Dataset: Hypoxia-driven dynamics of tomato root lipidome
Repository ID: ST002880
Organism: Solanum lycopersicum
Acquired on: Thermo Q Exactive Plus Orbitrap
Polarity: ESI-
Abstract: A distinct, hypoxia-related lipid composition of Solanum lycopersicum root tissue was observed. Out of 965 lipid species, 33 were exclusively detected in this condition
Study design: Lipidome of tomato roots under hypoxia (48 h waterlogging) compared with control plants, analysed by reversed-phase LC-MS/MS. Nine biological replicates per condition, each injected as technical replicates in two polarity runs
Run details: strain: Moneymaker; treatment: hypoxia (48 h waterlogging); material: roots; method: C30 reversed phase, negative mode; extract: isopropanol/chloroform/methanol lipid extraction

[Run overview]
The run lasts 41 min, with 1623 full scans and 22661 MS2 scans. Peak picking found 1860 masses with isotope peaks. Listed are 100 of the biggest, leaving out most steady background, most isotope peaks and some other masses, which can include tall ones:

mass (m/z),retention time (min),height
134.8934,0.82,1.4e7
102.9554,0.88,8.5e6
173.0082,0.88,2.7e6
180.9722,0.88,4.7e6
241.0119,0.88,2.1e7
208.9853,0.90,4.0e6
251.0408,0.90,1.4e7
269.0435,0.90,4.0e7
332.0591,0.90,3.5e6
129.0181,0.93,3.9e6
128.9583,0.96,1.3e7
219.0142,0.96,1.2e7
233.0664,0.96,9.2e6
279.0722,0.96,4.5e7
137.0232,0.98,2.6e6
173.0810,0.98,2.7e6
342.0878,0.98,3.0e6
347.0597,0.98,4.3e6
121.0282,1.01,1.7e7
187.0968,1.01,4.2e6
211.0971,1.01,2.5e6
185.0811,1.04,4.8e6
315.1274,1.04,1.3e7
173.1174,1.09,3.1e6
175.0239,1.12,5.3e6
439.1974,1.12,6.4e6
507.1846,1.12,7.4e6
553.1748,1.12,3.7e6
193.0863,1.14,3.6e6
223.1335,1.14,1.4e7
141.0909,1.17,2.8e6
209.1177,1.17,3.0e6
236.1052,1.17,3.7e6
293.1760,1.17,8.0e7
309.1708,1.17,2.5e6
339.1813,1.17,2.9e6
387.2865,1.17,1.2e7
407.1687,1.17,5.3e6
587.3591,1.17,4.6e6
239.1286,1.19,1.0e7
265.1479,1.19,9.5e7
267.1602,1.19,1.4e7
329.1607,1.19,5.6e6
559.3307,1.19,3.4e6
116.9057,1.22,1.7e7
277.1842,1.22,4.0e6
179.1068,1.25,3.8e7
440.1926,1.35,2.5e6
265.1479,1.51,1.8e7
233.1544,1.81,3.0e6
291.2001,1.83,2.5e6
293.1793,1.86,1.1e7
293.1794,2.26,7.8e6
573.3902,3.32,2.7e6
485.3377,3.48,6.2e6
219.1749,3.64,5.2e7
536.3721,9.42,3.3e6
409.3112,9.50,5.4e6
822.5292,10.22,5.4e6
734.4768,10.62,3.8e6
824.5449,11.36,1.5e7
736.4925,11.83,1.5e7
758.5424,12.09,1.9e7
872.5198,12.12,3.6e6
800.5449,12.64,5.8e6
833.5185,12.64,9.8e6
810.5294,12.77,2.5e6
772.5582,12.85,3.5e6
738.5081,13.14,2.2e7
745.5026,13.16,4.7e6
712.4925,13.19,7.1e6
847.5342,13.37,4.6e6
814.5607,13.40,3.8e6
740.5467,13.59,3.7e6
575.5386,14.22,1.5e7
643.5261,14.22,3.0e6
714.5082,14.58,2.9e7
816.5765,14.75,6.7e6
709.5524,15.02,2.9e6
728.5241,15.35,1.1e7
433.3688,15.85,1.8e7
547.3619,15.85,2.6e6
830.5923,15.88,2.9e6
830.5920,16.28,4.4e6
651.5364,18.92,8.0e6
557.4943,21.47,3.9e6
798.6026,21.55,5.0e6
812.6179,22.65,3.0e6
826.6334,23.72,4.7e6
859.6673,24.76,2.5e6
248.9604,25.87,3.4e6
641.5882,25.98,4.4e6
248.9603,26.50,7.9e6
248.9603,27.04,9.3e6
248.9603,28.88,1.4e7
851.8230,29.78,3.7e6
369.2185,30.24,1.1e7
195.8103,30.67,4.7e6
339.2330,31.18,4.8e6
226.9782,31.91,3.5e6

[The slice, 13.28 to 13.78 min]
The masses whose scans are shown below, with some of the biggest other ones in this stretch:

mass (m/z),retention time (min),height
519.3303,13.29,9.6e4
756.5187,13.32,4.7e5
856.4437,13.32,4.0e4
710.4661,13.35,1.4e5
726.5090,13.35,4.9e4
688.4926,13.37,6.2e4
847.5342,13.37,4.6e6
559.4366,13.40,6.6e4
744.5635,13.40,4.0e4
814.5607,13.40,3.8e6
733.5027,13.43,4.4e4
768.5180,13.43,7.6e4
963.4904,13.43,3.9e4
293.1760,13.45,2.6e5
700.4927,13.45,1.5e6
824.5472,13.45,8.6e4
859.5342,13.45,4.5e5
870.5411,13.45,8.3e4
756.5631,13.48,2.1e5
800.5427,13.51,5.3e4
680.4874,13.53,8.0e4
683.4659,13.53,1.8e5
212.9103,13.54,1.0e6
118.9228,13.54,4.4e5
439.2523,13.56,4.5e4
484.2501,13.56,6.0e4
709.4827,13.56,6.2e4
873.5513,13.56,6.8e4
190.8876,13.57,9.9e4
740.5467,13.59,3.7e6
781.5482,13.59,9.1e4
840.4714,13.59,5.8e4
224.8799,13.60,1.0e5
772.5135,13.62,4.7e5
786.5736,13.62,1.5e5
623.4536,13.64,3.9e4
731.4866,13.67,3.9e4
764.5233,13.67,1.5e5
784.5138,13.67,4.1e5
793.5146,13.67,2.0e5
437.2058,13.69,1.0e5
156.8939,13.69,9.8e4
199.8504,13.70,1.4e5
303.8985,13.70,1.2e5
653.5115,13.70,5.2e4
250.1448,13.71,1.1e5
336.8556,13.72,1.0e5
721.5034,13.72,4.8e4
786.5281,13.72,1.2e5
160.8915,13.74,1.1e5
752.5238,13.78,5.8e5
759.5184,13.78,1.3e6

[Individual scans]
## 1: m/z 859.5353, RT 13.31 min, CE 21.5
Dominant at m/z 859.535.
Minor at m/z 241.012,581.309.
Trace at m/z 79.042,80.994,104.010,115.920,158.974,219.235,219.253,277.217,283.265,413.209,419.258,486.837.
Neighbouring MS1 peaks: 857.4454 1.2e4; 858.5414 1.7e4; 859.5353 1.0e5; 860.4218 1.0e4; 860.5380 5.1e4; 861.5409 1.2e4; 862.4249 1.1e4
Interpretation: PI 18:0_18:3, C45H81O13P, [M-H]-; phosphatidylinositol by its class-specific fragments.
Peak formulas, by exact mass:
- 241.012: C6H10O8P-
- 277.217: C18H29O2-
- 283.265: C18H35O2-
- 413.209: C21H34O6P-
- 419.258: C28H35O3-
- 581.309: C27H50O11P-
- 859.535: C45H80O13P- precursor

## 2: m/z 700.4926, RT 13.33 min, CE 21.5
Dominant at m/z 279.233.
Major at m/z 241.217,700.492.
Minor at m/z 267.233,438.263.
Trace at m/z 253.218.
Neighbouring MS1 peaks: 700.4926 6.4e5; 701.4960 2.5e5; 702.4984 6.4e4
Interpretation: Lipid: PE 15:0_18:2 (C38H72NO8P, [M-H]-).
Peak formulas, by exact mass:
- 241.217: C15H29O2-
- 267.233: C17H31O2-
- 279.233: C18H31O2-
- 438.263: C20H41NO7P-
- 700.492: C38H71NO8P- precursor

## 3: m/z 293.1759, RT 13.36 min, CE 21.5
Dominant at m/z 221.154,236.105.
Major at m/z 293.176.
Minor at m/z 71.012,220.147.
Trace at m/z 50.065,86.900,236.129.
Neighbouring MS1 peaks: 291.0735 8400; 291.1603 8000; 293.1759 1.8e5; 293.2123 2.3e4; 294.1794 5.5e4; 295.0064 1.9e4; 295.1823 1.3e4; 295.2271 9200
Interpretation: The ion is C17H25O4-. Confidence 1.00.
Peak formulas, by exact mass:
- 221.154: C14H21O2-
- 236.105: C13H16O4-•
- 293.176: C17H25O4- precursor

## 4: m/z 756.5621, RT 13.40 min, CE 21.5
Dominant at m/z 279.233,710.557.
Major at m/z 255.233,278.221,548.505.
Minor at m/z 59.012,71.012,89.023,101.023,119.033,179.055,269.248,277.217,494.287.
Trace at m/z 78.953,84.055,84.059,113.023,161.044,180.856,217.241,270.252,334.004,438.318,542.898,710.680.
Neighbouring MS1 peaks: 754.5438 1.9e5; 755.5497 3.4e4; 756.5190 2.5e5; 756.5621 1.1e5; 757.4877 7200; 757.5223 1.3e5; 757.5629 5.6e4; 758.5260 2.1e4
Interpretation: The ion is C42H78NO10-. Confidence 0.98. Class: Sphingolipids.
Peak formulas, by exact mass:
- 255.233: C16H31O2-
- 269.248: C17H33O2-
- 277.217: C18H29O2-
- 279.233: C18H31O2-
- 548.505: C35H66NO3-
- 710.557: C41H76NO8-

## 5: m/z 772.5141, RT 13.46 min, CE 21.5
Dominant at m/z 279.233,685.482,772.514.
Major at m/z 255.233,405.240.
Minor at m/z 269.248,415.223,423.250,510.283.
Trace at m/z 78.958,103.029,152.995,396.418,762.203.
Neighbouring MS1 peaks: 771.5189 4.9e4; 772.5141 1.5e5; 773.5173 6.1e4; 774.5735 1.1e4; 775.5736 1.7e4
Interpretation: Level 3: PS 17:0_18:2 | C41H76NO10P | [M-H]-.
Peak formulas, by exact mass:
- 152.995: C3H6O5P-
- 255.233: C16H31O2-
- 269.248: C17H33O2-
- 279.233: C18H31O2-
- 405.240: C20H38O6P-
- 510.283: C23H45NO9P-
- 685.482: C38H70O8P-
- 772.514: C41H75NO10P- precursor

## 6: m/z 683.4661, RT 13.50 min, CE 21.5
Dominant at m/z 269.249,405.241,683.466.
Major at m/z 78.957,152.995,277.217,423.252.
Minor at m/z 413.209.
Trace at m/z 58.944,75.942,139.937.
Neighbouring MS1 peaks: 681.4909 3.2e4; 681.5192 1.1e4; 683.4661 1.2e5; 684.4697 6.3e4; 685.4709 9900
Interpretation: [M-H]- of PA 17:0_18:3, C38H69O8P (rule-based lipid annotation).
Peak formulas, by exact mass:
- 152.995: C3H6O5P-
- 269.249: C17H33O2-
- 277.217: C18H29O2-
- 405.241: C20H38O6P-
- 413.209: C21H34O6P-
- 423.252: C20H40O7P-
- 683.466: C38H68O8P- precursor

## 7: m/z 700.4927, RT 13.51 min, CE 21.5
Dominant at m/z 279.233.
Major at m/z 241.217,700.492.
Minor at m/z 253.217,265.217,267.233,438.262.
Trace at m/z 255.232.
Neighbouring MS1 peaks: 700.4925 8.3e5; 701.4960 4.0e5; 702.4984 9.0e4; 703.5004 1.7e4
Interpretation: Level 3: PE 33:2 | C38H72NO8P | [M-H]-.
Peak formulas, by exact mass:
- 241.217: C15H29O2-
- 253.217: C16H29O2-
- 265.217: C17H29O2-
- 267.233: C17H31O2-
- 279.233: C18H31O2-
- 438.262: C20H41NO7P-
- 700.492: C38H71NO8P- precursor

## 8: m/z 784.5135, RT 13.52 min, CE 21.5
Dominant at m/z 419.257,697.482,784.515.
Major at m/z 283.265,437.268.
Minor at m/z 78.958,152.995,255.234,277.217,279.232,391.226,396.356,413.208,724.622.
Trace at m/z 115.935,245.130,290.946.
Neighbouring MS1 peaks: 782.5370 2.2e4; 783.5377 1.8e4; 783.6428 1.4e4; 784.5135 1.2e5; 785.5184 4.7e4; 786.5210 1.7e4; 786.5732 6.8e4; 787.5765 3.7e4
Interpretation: The fragments point to phosphatidylserine: PS 18:0_18:3, C42H76NO10P, [M-H]-.
Peak formulas, by exact mass:
- 152.995: C3H6O5P-
- 277.217: C18H29O2-
- 279.232: C18H31O2-
- 283.265: C18H35O2-
- 391.226: C19H36O6P-
- 419.257: C21H40O6P-
- 437.268: C21H42O7P-
- 697.482: C39H70O8P-
- 784.515: C42H75NO10P- precursor

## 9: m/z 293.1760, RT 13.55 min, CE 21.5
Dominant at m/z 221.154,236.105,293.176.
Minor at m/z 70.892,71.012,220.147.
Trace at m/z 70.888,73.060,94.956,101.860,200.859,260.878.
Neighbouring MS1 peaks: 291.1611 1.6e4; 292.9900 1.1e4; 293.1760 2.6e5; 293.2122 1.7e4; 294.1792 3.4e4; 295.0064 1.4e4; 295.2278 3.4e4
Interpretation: C17H25O4-; most likely C17H26O4 as [M-H]-. No structure assigned. Confidence 0.99.
Peak formulas, by exact mass:
- 221.154: C14H21O2-
- 236.105: C13H16O4-•
- 293.176: C17H25O4- precursor
Ranked candidates for C17H26O4 [M-H]-:
- CC(C)(C)C1=CC(O)(CCC(=O)O)C=C(C(C)(C)C)C1=O, p=0.37
- CCOC(=O)C1=CC(O)(C(C)(C)C)C(=O)C(C(C)(C)C)=C1, p=0.04
- (3,5-ditert-butyl-4-hydroxyphenyl) 3-hydroxypropanoate, CC(C)(C)c1cc(OC(=O)CCO)cc(C(C)(C)C)c1O, p=0.04
- other, p=0.55

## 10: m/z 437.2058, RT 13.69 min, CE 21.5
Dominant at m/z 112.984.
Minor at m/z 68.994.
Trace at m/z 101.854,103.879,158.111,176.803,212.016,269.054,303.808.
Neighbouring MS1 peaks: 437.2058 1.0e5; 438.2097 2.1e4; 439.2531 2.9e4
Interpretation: Best ion formula, uncertain: C23H30N2NaO5-. This ion alone may not settle the call.

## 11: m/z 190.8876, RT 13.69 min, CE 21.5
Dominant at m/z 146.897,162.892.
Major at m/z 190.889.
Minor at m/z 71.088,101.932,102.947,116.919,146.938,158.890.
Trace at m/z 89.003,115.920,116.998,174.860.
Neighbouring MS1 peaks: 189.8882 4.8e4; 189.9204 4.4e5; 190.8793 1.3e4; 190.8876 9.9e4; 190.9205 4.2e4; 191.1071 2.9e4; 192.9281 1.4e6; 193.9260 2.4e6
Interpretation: Likely inorganic or metal-containing ion. Confidence 0.80. The spectrum may be mixed.

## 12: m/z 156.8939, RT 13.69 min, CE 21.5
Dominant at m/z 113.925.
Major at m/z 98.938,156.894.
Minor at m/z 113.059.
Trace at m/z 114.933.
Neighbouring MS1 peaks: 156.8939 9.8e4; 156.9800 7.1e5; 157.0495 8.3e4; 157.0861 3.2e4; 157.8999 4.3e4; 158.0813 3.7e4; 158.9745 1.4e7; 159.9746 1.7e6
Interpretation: Likely inorganic or metal-containing ion. Confidence 0.80. The spectrum may be mixed.

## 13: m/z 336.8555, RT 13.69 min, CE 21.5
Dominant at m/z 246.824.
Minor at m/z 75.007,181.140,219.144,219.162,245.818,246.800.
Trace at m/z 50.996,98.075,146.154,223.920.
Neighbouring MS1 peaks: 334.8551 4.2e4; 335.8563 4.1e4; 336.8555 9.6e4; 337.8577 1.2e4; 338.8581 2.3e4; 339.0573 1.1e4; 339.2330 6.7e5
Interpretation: Likely inorganic or metal-containing ion. Confidence 0.80.

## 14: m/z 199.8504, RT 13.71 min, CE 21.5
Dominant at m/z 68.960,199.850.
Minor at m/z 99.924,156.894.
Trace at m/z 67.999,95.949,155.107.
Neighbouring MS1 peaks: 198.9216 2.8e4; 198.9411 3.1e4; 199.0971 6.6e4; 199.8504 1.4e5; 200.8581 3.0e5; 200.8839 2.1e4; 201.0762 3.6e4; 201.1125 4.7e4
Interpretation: Likely inorganic or metal-containing ion. A better scan would help confirm this. Confidence 0.78.

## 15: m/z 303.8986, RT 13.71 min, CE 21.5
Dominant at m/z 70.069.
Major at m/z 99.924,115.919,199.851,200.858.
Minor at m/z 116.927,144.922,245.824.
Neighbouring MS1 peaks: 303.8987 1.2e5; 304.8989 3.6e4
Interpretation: Likely inorganic or metal-containing ion. Confidence 0.80.

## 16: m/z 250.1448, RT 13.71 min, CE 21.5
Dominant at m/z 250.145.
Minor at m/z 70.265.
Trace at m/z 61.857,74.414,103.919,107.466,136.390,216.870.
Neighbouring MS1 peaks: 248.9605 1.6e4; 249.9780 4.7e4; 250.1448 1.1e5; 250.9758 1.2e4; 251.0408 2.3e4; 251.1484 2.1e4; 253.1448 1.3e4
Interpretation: Likely inorganic or metal-containing ion. A better scan would help confirm this. Confidence 0.78.

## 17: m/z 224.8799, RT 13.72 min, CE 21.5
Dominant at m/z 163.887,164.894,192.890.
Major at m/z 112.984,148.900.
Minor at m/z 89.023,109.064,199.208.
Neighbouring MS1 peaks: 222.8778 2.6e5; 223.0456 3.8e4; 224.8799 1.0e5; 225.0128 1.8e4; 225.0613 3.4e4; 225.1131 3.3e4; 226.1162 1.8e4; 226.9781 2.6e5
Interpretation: Likely inorganic or metal-containing ion. Confidence 0.80.

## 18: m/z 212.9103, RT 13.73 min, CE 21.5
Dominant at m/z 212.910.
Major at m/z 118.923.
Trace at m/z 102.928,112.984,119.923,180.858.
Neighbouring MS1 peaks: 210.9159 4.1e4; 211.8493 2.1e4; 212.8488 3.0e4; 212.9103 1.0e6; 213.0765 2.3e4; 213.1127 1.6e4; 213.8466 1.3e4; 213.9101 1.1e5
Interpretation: Likely inorganic or metal-containing ion. Confidence 0.80.

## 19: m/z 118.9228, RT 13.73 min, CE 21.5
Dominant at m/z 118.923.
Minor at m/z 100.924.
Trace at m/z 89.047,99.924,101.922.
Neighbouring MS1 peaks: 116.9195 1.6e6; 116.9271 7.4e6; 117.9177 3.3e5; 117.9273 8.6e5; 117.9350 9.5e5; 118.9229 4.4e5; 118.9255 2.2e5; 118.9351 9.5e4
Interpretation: Likely inorganic or metal-containing ion. Confidence 0.80. The spectrum may be mixed.

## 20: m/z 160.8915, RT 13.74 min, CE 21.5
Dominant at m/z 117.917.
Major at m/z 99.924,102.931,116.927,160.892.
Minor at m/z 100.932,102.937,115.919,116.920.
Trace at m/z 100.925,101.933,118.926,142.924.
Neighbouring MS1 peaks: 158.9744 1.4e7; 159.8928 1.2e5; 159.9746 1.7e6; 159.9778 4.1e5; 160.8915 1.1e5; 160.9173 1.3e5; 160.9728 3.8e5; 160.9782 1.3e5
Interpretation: Likely inorganic or metal-containing ion. Confidence 0.80. The spectrum may be mixed.

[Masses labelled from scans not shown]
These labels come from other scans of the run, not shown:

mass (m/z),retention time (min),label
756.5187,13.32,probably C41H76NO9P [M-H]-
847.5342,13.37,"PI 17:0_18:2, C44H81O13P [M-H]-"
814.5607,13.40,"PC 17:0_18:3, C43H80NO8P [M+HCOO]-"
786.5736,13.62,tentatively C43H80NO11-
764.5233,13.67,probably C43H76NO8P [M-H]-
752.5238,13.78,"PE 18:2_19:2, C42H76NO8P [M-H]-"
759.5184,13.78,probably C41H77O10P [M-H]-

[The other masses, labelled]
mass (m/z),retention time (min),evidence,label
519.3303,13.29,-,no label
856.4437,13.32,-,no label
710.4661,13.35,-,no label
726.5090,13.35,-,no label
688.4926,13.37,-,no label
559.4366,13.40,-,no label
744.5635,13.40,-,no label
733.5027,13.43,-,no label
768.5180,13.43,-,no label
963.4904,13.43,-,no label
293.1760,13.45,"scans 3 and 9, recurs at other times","probably C17H26O4 [M-H]- (perhaps background, or a peak's tail)"
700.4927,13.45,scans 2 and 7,"PE 15:0_18:2, C38H72NO8P [M-H]-"
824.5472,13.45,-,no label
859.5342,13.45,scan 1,"PI 18:0_18:3, C45H81O13P [M-H]-"
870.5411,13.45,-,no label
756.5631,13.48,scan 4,C42H78NO10-
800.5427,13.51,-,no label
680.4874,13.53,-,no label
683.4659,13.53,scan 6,"PA 17:0_18:3, C38H69O8P [M-H]-"
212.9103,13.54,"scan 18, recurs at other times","probably an inorganic or metal-containing ion (perhaps background, or a peak's tail)"
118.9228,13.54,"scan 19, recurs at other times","probably an inorganic or metal-containing ion (perhaps background, or a peak's tail)"
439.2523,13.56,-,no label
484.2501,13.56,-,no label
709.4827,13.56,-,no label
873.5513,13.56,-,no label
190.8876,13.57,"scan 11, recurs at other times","probably an inorganic or metal-containing ion (perhaps background, or a peak's tail)"
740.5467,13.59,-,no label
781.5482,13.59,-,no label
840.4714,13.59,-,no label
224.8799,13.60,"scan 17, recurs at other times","probably an inorganic or metal-containing ion (perhaps background, or a peak's tail)"
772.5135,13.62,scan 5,"PS 17:0_18:2, C41H76NO10P [M-H]-"
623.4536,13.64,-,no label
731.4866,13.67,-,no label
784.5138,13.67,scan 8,"PS 18:0_18:3, C42H76NO10P [M-H]-"
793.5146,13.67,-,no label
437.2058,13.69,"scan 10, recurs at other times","tentatively C23H30N2NaO5- (perhaps background, or a peak's tail)"
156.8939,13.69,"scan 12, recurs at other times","probably an inorganic or metal-containing ion (perhaps background, or a peak's tail)"
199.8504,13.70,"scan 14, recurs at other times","probably an inorganic or metal-containing ion (perhaps background, or a peak's tail)"
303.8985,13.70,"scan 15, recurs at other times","probably an inorganic or metal-containing ion (perhaps background, or a peak's tail)"
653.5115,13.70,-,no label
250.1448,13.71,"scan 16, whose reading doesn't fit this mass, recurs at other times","no label (perhaps background, or a peak's tail)"
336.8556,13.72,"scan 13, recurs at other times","probably an inorganic or metal-containing ion (perhaps background, or a peak's tail)"
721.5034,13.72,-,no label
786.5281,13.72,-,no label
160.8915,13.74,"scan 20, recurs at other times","probably an inorganic or metal-containing ion (perhaps background, or a peak's tail)"